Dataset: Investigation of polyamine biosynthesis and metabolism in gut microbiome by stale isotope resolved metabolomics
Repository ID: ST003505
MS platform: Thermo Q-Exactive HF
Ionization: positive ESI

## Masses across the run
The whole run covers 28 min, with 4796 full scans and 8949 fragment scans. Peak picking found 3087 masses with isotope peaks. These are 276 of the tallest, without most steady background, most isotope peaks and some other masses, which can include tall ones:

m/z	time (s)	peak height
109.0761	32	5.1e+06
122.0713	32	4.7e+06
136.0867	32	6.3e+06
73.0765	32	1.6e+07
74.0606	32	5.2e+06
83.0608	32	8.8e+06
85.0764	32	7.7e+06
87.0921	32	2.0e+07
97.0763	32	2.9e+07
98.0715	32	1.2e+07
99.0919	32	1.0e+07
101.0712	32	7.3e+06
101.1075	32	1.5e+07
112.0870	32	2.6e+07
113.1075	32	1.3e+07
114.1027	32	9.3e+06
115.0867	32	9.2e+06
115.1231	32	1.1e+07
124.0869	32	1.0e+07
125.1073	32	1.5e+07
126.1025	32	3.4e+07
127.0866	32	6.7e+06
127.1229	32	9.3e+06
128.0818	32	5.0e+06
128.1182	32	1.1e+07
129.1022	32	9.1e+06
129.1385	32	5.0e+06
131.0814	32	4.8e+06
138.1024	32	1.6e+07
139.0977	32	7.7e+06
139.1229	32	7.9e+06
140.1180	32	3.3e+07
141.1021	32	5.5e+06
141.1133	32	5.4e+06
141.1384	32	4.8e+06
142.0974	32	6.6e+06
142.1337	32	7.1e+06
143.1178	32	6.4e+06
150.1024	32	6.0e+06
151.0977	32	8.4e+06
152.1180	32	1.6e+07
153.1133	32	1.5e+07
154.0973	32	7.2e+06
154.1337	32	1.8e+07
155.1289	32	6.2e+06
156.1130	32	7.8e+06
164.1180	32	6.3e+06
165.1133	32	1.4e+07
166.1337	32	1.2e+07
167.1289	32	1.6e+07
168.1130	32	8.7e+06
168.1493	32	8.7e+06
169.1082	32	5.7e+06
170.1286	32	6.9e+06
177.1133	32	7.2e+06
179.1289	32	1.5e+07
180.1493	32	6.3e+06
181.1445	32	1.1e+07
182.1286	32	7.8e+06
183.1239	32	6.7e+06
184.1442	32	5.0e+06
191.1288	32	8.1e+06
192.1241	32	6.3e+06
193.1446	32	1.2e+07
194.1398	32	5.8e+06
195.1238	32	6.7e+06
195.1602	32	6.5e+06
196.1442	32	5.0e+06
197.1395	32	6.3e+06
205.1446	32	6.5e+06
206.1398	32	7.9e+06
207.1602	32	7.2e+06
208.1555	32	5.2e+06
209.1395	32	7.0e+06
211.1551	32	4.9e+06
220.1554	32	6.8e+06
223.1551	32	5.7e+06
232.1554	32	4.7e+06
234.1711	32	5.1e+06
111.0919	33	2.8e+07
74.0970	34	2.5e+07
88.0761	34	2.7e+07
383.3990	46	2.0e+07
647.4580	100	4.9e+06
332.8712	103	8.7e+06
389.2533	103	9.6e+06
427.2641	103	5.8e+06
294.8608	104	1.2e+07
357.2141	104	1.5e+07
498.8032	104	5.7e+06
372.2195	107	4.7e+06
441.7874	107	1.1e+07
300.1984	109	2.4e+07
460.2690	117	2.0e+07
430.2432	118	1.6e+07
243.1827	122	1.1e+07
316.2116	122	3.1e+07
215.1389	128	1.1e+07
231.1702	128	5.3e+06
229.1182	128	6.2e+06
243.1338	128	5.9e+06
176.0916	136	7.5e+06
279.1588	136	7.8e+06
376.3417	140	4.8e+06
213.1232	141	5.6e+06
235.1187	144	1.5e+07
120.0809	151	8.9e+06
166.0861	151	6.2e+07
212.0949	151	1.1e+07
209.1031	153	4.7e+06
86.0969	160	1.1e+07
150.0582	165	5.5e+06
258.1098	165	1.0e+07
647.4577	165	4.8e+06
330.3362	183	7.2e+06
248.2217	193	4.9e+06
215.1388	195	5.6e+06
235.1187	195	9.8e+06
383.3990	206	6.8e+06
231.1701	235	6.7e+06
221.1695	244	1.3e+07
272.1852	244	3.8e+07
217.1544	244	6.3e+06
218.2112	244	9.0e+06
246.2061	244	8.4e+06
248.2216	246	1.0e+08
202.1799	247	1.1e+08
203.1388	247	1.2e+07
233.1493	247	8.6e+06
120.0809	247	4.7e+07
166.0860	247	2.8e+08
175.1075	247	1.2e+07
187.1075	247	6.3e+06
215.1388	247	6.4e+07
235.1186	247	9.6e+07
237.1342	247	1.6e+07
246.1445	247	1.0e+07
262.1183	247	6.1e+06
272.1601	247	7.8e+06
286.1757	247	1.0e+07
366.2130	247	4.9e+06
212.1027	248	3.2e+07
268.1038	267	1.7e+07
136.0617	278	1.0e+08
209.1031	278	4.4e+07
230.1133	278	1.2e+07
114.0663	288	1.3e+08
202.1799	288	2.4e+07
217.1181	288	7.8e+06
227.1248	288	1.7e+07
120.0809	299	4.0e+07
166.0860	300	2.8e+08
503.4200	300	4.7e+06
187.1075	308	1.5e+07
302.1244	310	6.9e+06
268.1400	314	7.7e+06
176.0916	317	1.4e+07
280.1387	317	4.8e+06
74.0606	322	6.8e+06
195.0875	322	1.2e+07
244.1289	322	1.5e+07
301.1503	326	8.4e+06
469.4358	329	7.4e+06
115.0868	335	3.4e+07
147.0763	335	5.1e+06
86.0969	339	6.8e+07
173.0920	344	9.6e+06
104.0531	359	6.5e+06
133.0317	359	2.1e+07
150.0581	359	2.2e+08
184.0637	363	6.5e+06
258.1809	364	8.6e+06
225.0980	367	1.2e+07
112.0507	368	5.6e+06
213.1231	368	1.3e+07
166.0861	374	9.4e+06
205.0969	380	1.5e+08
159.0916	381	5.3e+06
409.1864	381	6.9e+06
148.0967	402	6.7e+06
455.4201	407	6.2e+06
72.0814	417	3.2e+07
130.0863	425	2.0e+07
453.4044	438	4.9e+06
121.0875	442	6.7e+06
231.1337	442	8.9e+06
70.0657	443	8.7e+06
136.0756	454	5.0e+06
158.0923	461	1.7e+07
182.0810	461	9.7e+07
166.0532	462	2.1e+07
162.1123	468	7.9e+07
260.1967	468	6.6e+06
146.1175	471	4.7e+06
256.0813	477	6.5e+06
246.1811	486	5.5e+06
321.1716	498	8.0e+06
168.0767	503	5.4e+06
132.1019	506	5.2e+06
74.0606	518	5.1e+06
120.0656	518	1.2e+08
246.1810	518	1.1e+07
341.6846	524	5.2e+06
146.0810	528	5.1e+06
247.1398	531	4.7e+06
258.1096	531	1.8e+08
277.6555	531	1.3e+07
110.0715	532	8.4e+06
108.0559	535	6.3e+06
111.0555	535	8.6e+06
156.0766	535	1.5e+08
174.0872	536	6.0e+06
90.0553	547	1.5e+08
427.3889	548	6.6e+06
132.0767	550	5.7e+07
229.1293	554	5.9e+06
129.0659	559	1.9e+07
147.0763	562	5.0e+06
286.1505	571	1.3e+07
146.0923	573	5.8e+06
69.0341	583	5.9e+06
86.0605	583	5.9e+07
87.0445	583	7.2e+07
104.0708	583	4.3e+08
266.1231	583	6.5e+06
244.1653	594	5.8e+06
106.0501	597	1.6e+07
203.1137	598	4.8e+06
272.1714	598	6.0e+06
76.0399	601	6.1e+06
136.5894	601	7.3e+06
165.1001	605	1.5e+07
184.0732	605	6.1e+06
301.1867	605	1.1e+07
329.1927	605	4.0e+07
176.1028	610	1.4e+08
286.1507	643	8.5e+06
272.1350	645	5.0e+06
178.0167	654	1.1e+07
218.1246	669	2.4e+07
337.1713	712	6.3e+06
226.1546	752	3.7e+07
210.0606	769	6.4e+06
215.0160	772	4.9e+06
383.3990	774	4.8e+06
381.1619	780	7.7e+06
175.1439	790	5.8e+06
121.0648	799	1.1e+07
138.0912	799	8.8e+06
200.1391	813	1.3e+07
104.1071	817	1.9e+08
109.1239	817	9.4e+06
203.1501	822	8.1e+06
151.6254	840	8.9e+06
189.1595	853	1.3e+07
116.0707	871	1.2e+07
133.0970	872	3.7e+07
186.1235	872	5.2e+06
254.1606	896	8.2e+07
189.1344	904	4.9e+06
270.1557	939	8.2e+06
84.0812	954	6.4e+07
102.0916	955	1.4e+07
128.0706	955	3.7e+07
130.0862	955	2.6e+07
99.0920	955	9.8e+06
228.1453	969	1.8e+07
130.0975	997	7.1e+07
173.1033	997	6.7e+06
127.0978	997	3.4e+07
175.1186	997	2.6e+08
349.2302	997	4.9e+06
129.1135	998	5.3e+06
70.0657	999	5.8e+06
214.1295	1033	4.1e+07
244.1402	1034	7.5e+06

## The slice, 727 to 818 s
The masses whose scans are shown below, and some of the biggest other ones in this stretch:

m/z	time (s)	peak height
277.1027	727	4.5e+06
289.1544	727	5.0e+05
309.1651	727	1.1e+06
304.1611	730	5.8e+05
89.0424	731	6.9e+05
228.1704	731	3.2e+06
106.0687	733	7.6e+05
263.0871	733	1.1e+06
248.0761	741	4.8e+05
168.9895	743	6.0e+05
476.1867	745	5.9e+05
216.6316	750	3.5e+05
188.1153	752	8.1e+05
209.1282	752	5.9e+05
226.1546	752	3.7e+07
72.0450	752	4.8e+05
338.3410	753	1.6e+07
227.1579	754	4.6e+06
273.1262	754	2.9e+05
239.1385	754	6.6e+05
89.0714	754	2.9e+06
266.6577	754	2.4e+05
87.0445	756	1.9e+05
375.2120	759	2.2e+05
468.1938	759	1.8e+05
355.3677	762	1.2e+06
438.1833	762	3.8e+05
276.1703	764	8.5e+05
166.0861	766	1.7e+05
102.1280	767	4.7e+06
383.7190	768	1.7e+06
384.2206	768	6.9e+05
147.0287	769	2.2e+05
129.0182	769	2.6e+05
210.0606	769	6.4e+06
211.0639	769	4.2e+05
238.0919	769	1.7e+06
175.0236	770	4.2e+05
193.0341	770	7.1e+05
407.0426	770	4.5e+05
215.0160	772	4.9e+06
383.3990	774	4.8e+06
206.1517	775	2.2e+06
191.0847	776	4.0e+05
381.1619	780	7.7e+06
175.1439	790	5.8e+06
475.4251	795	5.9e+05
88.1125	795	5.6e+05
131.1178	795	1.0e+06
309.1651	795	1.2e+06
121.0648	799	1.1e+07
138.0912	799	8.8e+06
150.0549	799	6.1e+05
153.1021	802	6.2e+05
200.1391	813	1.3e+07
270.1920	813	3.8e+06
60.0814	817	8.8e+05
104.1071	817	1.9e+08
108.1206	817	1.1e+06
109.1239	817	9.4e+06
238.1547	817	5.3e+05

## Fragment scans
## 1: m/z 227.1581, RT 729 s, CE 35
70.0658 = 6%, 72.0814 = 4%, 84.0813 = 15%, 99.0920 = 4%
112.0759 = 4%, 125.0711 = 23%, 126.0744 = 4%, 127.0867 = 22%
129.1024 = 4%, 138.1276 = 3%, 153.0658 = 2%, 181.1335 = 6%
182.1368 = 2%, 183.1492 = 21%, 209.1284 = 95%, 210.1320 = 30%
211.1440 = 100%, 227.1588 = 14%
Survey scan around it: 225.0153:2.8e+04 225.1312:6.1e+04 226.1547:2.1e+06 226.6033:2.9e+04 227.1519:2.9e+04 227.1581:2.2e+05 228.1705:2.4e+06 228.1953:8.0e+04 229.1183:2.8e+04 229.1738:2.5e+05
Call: Ion C11H20N3O2+, likely [M+H]+ of C11H19N3O2; structure open. Class: Carboxylic acids and derivatives. What was isolated is the M+1 isotope of that ion.

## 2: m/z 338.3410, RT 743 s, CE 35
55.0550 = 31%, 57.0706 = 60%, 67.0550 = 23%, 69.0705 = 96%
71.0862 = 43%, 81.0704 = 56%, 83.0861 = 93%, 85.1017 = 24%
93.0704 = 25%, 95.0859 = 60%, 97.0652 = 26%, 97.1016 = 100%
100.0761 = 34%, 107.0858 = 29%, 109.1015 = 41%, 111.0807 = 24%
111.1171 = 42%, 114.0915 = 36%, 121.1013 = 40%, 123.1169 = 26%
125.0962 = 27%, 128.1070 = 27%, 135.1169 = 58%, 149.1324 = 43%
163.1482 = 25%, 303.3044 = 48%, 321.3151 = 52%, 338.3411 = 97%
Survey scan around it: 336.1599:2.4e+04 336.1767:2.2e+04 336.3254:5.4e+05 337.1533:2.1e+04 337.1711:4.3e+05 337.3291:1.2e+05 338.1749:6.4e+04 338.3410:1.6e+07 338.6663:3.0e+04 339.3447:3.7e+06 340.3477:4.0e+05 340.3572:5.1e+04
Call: Ion formula C22H44NO+; adduct and structure open.
Peaks: 55.0550 C4H7+; 57.0706 C4H9+; 67.0550 C5H7+; 69.0705 C5H9+; 71.0862 C5H11+; 81.0704 C6H9+; 83.0861 C6H11+; 85.1017 C6H13+; 93.0704 C7H9+; 95.0859 C7H11+; 97.0652 C6H9O+; 97.1016 C7H13+; 100.0761 C5H10NO+; 107.0858 C8H11+; 109.1015 C8H13+; 111.0807 C7H11O+; 111.1171 C8H15+; 114.0915 C6H12NO+; 121.1013 C9H13+; 123.1169 C9H15+; 125.0962 C8H13O+; 128.1070 C7H14NO+; 135.1169 C10H15+; 149.1324 C11H17+; 163.1482 C12H19+; 303.3044 C22H39+ (H2O + NH3 lost); 321.3151 C22H41O+ (NH3 lost); 338.3411 C22H44NO+ precursor

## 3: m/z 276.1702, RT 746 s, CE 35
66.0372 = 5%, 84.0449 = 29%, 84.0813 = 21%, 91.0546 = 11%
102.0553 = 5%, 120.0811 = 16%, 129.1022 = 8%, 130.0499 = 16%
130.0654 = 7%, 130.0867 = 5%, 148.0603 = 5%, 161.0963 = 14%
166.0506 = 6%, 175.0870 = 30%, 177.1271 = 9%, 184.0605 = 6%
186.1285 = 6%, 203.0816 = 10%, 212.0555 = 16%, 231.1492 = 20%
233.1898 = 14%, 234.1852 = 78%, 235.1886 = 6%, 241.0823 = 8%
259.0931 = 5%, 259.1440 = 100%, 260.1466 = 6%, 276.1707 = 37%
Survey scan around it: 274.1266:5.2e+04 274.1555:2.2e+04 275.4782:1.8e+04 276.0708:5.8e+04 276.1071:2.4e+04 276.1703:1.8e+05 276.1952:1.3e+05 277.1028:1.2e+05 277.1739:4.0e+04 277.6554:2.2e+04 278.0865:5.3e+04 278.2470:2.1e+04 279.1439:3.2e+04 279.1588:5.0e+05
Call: Ion formula C15H22N3O2+; adduct and structure open. Class: Carboxylic acids and derivatives.
Peaks: 84.0449 C4H6NO+ (C11H16N2O lost); 84.0813 C5H10N+ (C10H12N2O2 lost); 91.0546 C7H7+ (C8H15N3O2 lost); 102.0553 C4H8NO2+ (C11H14N2 lost); 120.0811 C8H10N+ (C7H12N2O2 lost); 129.1022 C6H13N2O+ (C9H9NO lost); 130.0654 C9H8N+ (C6H14N2O2 lost); 130.0867 C6H12NO2+ (C9H10N2 lost); 161.0963 C11H13O+ (C4H9N3O lost); 175.0870 C10H11N2O+ (C5H11NO lost); 177.1271 C12H17O+ (C3H5N3O lost); 186.1285 C13H16N+ (C2H6N2O2 lost); 203.0816 C11H11N2O2+ (C4H11N lost); 231.1492 C14H19N2O+ (CH3NO lost); 259.1440 C15H19N2O2+ (NH3 lost); 276.1707 C15H22N3O2+ precursor

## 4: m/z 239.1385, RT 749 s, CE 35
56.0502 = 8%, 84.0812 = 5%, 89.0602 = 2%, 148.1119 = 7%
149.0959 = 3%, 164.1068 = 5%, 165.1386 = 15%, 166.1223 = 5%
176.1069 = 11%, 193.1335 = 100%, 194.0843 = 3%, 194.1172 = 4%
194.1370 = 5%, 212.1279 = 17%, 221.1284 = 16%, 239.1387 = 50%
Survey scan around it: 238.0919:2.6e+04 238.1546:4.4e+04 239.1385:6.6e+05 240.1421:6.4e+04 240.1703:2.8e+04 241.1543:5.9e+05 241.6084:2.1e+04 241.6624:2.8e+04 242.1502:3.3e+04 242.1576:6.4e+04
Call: Ion formula C12H19N2O3+; adduct and structure open. Class: Carboxylic acids and derivatives.
Peaks: 56.0502 C3H6N+ (C9H13NO3 lost); 84.0812 C5H10N+ (C7H9NO3 lost); 148.1119 C10H14N+ (C2H5NO3 lost); 164.1068 C10H14NO+ (C2H5NO2 lost); 165.1386 C10H17N2+ (C2H2O3 lost); 166.1223 C10H16NO+ (C2H3NO2 lost); 176.1069 C11H14NO+ (CH5NO2 lost); 193.1335 C11H17N2O+ (CH2O2 lost); 194.1172 C11H16NO2+ (CH3NO lost); 212.1279 C11H18NO3+ (HCN lost); 221.1284 C12H17N2O2+ (H2O lost); 239.1387 C12H19N2O3+ precursor

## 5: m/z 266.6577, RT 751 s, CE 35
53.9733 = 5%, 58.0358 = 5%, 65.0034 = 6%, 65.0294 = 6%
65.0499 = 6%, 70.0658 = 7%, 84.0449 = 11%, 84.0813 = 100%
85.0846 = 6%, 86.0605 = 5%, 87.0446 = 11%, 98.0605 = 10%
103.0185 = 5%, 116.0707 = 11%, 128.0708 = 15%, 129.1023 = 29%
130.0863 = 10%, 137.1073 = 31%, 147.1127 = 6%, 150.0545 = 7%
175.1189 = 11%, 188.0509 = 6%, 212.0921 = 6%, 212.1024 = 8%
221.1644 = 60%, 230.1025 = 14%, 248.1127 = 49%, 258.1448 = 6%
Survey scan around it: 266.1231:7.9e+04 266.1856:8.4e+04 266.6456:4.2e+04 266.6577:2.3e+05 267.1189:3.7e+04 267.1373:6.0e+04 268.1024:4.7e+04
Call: No confident formula. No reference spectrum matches. The spectrum may be mixed.

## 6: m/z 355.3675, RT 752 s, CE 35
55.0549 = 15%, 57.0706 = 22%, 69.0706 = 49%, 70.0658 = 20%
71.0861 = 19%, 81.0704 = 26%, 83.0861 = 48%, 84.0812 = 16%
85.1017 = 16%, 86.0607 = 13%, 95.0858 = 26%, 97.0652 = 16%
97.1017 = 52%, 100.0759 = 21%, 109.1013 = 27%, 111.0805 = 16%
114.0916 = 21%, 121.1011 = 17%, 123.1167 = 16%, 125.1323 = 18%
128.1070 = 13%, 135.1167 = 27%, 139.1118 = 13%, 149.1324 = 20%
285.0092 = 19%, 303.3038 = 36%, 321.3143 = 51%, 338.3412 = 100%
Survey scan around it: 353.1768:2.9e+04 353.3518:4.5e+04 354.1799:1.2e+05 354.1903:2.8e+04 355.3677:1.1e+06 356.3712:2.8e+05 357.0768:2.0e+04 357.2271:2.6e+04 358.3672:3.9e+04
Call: Tentatively the lipid FA 22:1 amide (C22H43NO, [M+NH4]+).
Peaks: 55.0549 C4H7+; 57.0706 C4H9+; 69.0706 C5H9+; 70.0658 C4H8N+; 71.0861 C5H11+; 81.0704 C6H9+; 83.0861 C6H11+; 84.0812 C5H10N+; 85.1017 C6H13+; 86.0607 C4H8NO+; 95.0858 C7H11+; 97.0652 C6H9O+; 97.1017 C7H13+; 100.0759 C5H10NO+; 109.1013 C8H13+; 111.0805 C7H11O+; 114.0916 C6H12NO+; 121.1011 C9H13+; 123.1167 C9H15+; 125.1323 C9H17+; 128.1070 C7H14NO+; 135.1167 C10H15+; 139.1118 C9H15O+; 149.1324 C11H17+; 338.3412 C22H44NO+ (NH3 lost)

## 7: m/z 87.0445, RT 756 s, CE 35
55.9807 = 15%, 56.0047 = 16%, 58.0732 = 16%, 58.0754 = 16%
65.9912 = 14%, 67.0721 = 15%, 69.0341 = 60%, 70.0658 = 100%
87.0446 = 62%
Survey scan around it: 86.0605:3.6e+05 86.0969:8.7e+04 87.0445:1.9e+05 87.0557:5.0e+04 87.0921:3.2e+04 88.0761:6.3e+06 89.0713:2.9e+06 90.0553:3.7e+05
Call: Mass differences fit H2O to 69.0341. Small ions: 69.0341 C4H5O+. No confident formula. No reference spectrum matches.

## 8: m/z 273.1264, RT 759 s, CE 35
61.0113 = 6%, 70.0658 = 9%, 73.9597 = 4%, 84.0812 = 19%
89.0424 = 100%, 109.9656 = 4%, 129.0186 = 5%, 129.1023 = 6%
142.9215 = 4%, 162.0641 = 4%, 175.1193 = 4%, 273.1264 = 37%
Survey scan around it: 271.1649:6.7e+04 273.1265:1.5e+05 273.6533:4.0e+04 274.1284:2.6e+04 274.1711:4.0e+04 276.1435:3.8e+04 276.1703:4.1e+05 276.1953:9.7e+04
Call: Formula candidates: C12H21N2O3S+, score 0.68. Top candidate: [M+H]+ of C12H20N2O3S. Under C12H21N2O3S+: fragments: 129.1023 C6H13N2O+, 89.0424 C4H9S+, 84.0812 C5H10N+, 70.0658 C4H8N+, 61.0113 C2H5S+. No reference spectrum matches.

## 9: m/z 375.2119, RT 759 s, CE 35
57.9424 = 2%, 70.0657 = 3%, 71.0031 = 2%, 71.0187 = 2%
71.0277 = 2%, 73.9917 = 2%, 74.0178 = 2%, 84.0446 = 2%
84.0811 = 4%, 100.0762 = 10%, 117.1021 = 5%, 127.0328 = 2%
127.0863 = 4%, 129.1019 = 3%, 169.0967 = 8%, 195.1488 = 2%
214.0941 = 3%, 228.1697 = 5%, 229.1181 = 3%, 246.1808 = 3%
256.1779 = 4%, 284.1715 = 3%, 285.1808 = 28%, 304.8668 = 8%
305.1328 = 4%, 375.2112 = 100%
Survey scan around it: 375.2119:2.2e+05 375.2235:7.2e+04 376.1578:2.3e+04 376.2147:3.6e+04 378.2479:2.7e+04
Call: Small ions: 117.1021 C5H13N2O+, 100.0762 C5H10NO+, 84.0811 C5H10N+, 84.0446 C4H6NO+, 70.0657 C4H8N+. Formula candidates: C17H31N2O7+, score 0.30. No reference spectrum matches.

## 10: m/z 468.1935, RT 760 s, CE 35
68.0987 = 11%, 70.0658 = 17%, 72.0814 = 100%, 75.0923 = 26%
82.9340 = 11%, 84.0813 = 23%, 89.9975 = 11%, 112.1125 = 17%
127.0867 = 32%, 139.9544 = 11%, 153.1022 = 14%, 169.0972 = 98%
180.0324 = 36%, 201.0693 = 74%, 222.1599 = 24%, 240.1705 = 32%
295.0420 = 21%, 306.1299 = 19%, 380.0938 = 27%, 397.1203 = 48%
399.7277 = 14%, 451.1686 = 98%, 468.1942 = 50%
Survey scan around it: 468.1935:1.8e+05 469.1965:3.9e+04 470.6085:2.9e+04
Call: Mass differences fit NH3 to 451.1686. Small ions: 127.0867 C6H11N2O+, 112.1125 C7H14N+, 84.0813 C5H10N+, 75.0923 C3H11N2+, 72.0814 C4H10N+, 70.0658 C4H8N+. Possible markers: 84.0813 (lysine or pipecolate immonium), 70.0658 (proline immonium). No confident formula. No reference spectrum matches.

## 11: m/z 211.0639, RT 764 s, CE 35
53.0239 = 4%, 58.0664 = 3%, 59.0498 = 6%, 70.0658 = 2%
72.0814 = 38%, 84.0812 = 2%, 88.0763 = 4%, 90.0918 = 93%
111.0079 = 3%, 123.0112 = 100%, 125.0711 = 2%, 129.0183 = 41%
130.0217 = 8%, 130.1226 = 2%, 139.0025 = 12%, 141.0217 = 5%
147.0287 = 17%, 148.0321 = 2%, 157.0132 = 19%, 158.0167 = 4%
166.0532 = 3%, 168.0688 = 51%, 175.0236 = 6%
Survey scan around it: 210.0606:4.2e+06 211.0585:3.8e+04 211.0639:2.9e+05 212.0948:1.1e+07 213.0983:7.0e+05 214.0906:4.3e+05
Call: Ion formula C6H12NO7+; adduct and structure open. What was isolated is the M+1 isotope of that ion.

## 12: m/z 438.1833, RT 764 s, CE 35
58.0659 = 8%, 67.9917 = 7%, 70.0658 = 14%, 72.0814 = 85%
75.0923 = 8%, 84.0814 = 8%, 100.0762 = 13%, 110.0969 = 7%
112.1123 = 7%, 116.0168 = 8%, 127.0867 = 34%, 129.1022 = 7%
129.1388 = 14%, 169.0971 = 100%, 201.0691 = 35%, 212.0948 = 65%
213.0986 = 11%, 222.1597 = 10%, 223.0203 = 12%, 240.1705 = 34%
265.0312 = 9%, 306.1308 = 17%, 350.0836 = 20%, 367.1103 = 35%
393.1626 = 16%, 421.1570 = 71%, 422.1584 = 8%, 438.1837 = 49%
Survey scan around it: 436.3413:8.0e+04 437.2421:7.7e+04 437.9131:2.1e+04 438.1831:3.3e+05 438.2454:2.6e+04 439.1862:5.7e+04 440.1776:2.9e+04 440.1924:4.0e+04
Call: Mass differences fit CH3NO to 393.1626. Small ions: 129.1388 C7H17N2+, 127.0867 C6H11N2O+, 112.1123 C7H14N+, 110.0969 C7H12N+, 100.0762 C5H10NO+, 84.0814 C5H10N+, 75.0923 C3H11N2+, 72.0814 C4H10N+, 70.0658 C4H8N+. Formula candidates: C16H32N5O5S2+, score 0.30. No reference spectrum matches.

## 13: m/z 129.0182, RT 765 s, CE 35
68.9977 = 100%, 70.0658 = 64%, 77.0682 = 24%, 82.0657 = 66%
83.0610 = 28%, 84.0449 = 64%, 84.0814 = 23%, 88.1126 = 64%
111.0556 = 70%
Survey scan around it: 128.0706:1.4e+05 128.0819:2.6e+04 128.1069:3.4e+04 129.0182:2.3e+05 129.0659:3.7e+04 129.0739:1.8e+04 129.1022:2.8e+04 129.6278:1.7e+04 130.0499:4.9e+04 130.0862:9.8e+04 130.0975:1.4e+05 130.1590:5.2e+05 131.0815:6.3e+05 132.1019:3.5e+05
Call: Mass differences fit C2H4O2 to 68.9977. No confident formula. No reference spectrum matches.

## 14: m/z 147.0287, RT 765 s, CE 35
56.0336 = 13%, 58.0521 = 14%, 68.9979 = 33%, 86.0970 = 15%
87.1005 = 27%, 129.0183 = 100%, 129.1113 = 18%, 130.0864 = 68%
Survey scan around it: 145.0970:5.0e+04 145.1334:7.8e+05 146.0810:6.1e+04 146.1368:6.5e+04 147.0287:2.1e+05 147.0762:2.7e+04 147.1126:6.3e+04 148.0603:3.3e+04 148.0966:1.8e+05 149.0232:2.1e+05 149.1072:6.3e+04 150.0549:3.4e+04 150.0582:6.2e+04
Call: Mass differences fit H2O to 129.0183. No confident formula. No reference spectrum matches.

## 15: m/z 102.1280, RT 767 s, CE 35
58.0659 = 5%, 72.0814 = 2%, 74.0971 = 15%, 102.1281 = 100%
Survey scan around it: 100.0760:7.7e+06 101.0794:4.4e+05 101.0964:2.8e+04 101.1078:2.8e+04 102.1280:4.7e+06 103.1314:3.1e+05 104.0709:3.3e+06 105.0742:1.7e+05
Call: Tentatively Triethylamine, CCN(CC)CC (C6H15N, [M+H]+).
Structure candidates for C6H15N [M+H]+, most likely first: Triethylamine, CCN(CC)CC 0.55; not listed 0.45
Peaks: 58.0659 C3H8N+ (C3H8 lost); 72.0814 C4H10N+ (C2H6 lost); 74.0971 C4H12N+ (C2H4 lost); 102.1281 C6H16N+ precursor

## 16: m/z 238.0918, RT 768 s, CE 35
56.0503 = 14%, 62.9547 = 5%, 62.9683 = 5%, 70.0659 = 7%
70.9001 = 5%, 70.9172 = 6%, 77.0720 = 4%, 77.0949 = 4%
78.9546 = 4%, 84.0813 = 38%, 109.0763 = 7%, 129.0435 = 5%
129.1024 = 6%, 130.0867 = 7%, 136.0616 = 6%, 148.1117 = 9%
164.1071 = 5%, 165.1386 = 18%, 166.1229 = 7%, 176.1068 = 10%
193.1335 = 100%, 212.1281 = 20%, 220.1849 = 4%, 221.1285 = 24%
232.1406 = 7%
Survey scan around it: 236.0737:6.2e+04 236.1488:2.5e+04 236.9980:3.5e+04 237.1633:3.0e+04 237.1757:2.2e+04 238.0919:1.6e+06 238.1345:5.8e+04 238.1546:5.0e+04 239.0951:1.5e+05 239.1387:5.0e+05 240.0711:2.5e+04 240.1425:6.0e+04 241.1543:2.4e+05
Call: Small ions: 166.1229 C10H16NO+, 130.0867 C6H12NO2+, 109.0763 C6H9N2+, 84.0813 C5H10N+, 70.0659 C4H8N+. Possible markers: 84.0813 (lysine or pipecolate immonium). No confident formula. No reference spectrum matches.

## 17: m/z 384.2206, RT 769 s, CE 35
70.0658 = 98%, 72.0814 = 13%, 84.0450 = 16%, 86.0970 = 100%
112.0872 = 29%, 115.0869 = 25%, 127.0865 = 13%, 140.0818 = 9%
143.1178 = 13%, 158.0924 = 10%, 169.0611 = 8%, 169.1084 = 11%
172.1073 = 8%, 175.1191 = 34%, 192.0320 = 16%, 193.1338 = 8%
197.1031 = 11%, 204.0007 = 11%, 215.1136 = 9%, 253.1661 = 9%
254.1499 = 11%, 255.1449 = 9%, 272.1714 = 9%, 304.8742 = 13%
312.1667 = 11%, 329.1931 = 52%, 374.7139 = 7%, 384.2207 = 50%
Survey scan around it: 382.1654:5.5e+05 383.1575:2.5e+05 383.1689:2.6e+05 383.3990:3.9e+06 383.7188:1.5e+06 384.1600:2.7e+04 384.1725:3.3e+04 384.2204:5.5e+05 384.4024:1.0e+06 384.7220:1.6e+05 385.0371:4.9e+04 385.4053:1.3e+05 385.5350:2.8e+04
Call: Small ions: 169.1084 C7H13N4O+, 169.0611 C7H9N2O3+, 158.0924 C6H12N3O2+, 140.0818 C6H10N3O+, 127.0865 C6H11N2O+, 115.0869 C5H11N2O+, 112.0872 C5H10N3+, 86.0970 C5H12N+, 84.0450 C4H6NO+, 72.0814 C4H10N+, 70.0658 C4H8N+. Possible markers: 86.0970 (leucine or isoleucine immonium), 84.0450 (glutamate or glutamine fragment), 70.0658 (proline immonium). No confident formula. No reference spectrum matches. The spectrum may be mixed.

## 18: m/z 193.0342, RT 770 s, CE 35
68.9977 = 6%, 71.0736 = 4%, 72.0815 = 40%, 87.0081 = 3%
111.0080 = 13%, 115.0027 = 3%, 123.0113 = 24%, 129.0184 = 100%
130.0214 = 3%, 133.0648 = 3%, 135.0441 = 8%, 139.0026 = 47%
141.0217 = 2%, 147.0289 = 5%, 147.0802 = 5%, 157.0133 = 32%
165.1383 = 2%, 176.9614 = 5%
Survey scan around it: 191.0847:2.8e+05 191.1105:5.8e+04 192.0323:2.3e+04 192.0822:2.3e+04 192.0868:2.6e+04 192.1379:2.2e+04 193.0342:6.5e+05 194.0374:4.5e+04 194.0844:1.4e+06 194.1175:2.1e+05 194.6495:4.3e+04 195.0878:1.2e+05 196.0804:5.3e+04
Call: [M+H]+ of C6H8O7, probably Citric acid, O=C(O)CC(O)(CC(=O)O)C(=O)O. Class: Carboxylic acids and derivatives.
Structure candidates for C6H8O7 [M+H]+, most likely first: Citric acid, O=C(O)CC(O)(CC(=O)O)C(=O)O 0.72; 2-(dioxiran-3-ylmethyl)-2-hydroxybutanedioic acid, O=C(O)CC(O)(CC1OO1)C(=O)O 0.12; 2-[(3R)-3,5,5-trihydroxy-2-oxooxolan-3-yl]acetic acid, O=C(O)CC1(O)CC(O)(O)OC1=O 0.04; not listed 0.12
Peaks: 68.9977 C3HO2+ (C3H8O5 lost); 111.0080 C5H3O3+; 129.0184 C5H5O4+ (CH2O2 + H2O lost); 147.0289 C5H7O5+ (CH2O2 lost); 157.0133 C6H5O5+ (2 H2O lost)

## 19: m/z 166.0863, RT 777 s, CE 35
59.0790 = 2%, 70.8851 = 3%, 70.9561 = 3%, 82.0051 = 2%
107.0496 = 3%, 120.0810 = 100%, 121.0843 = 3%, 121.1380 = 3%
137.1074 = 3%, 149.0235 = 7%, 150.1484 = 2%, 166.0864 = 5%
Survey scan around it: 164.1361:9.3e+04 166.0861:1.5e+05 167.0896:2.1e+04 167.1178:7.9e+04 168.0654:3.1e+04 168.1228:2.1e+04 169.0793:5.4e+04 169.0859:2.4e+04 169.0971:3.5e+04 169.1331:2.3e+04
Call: Tentatively Phenylalanine, NC(Cc1ccccc1)C(=O)O (C9H11NO2, [M+H]+).
Structure candidates for C9H11NO2 [M+H]+, most likely first: Phenylalanine, NC(Cc1ccccc1)C(=O)O 0.52; not listed 0.48
Peaks: 120.0810 C8H10N+ (CH2O2 lost); 166.0864 C9H12NO2+ precursor

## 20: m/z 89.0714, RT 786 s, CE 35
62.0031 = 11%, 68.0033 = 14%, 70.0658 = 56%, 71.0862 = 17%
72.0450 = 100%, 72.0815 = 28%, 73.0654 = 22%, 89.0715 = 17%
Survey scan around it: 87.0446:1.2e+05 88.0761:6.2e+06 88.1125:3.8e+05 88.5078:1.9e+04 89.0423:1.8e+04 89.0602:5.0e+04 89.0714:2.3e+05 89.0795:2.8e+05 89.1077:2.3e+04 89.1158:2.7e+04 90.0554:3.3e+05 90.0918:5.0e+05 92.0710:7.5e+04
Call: Mass differences fit NH3 to 72.0450. Small ions: 72.0450 C3H6NO+. No confident formula. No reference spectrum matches. The spectrum may be mixed.

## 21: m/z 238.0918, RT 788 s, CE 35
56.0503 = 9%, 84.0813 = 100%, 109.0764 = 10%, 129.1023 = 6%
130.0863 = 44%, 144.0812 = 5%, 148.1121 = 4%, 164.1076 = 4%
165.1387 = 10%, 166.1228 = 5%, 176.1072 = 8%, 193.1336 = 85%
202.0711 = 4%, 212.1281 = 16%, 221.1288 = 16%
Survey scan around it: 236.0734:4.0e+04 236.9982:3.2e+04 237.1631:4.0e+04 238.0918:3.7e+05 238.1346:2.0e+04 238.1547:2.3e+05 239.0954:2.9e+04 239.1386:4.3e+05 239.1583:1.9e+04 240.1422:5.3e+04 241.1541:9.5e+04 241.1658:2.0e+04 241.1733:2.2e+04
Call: Small ions: 144.0812 C10H10N+, 130.0863 C6H12NO2+, 84.0813 C5H10N+. Possible markers: 84.0813 (lysine or pipecolate immonium). No confident formula. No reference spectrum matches.

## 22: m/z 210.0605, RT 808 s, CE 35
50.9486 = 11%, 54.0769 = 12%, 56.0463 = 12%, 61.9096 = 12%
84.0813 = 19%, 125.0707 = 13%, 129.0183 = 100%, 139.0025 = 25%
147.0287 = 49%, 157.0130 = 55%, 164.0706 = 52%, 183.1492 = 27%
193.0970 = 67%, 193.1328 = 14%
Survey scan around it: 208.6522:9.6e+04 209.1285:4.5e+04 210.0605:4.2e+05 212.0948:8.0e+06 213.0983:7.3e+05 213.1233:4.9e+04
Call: This mass peaks at the same time as that of scan 18, and the two masses fit one molecule, C6H8O7, as [M+H]+ there and [M+NH4]+ here. Tentatively Citric acid, O=C(O)CC(O)(CC(=O)O)C(=O)O (C6H8O7, [M+NH4]+). A better scan would help confirm this.
Structure candidates for C6H8O7 [M+NH4]+, most likely first: Citric acid, O=C(O)CC(O)(CC(=O)O)C(=O)O 0.67; Isocitric acid, O=C(O)CC(C(=O)O)C(O)C(=O)O 0.05; 2-(dioxiran-3-ylmethyl)-2-hydroxybutanedioic acid, O=C(O)CC(O)(CC1OO1)C(=O)O 0.05; 1-hydroxypropane-1,1,3-tricarboxylic acid, O=C(O)CCC(O)(C(=O)O)C(=O)O 0.04; not listed 0.19
Peaks: 129.0183 C5H5O4+; 147.0287 C5H7O5+ (CH5NO2 lost); 157.0130 C6H5O5+ (2 H2O + NH3 lost)

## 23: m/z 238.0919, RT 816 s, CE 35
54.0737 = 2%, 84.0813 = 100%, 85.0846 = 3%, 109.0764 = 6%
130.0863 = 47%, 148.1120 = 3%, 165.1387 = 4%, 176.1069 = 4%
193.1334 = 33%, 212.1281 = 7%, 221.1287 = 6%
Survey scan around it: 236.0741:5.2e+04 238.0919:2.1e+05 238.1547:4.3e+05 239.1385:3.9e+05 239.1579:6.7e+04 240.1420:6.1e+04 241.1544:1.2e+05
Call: Small ions: 130.0863 C6H12NO2+, 109.0764 C6H9N2+, 84.0813 C5H10N+. Possible markers: 84.0813 (lysine or pipecolate immonium). No confident formula. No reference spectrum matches. The spectrum may be mixed.

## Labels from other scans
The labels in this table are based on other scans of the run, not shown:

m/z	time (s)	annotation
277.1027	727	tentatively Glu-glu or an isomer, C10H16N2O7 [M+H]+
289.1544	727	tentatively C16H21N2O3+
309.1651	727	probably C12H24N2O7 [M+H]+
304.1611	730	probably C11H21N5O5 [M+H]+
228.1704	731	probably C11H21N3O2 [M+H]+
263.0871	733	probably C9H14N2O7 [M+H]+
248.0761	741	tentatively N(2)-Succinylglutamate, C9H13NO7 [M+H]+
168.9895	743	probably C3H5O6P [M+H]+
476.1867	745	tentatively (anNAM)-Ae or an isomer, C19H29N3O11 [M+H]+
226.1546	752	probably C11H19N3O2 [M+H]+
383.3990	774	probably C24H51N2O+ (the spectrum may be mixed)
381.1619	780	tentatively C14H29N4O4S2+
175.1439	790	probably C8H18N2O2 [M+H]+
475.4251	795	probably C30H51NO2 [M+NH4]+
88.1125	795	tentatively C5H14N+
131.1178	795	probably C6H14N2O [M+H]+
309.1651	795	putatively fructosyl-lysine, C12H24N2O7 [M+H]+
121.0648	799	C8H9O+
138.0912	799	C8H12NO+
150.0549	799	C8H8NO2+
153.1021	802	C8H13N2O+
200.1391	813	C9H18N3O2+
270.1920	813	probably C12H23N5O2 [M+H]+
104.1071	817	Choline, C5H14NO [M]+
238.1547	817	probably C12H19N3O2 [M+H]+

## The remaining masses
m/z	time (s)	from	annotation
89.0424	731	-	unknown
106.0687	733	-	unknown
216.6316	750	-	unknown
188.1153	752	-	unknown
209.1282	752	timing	probably [M+H-NH3]+ of the molecule that gives 226.1546 (C11H19N3O2)
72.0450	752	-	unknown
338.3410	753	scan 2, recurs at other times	C22H44NO+ (perhaps background, or a peak's tail)
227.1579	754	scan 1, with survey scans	probably an isotope peak of 226.1546
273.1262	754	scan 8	unknown
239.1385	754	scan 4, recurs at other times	C12H19N2O3+ (perhaps background, or a peak's tail)
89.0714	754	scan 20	unknown
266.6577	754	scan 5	unknown
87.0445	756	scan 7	unknown
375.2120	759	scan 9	unknown
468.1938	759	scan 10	unknown
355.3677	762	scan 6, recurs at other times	tentatively FA 22:1 amide, C22H43NO [M+NH4]+, usually a lab contaminant (perhaps background, or a peak's tail)
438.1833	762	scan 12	unknown
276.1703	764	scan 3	C15H22N3O2+
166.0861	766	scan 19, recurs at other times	tentatively Phenylalanine, C9H11NO2 [M+H]+ (perhaps background, or a peak's tail)
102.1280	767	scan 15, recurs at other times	tentatively Triethylamine, C6H15N [M+H]+, usually a lab contaminant (perhaps background, or a peak's tail)
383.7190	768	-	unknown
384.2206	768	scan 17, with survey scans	probably an isotope peak of 383.7190
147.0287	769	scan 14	unknown
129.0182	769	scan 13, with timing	probably an in-source fragment of the molecule that gives 193.0341 (likely Citric acid)
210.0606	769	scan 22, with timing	probably [M+NH4]+ of the molecule that gives 193.0341 (likely Citric acid)
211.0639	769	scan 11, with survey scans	probably an isotope peak of 210.0606
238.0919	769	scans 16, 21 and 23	unknown
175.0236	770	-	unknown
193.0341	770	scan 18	likely Citric acid, C6H8O7 [M+H]+
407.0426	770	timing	probably [2M+Na]+ of the molecule that gives 193.0341 (likely Citric acid)
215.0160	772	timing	probably [M+Na]+ of the molecule that gives 193.0341 (likely Citric acid)
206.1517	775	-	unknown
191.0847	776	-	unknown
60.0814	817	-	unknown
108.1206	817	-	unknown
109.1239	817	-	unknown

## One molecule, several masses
- At 752 s, 2 masses probably come from one molecule, C11H19N3O2: 226.1546 [M+H]+ and 209.1282 [M+H-NH3]+.
- At 770 s, 5 masses probably come from one molecule, likely Citric acid (C6H8O7): 193.0341 [M+H]+, 215.0160 [M+Na]+, 210.0606 [M+NH4]+, 407.0426 [2M+Na]+ and 129.0182 fragment.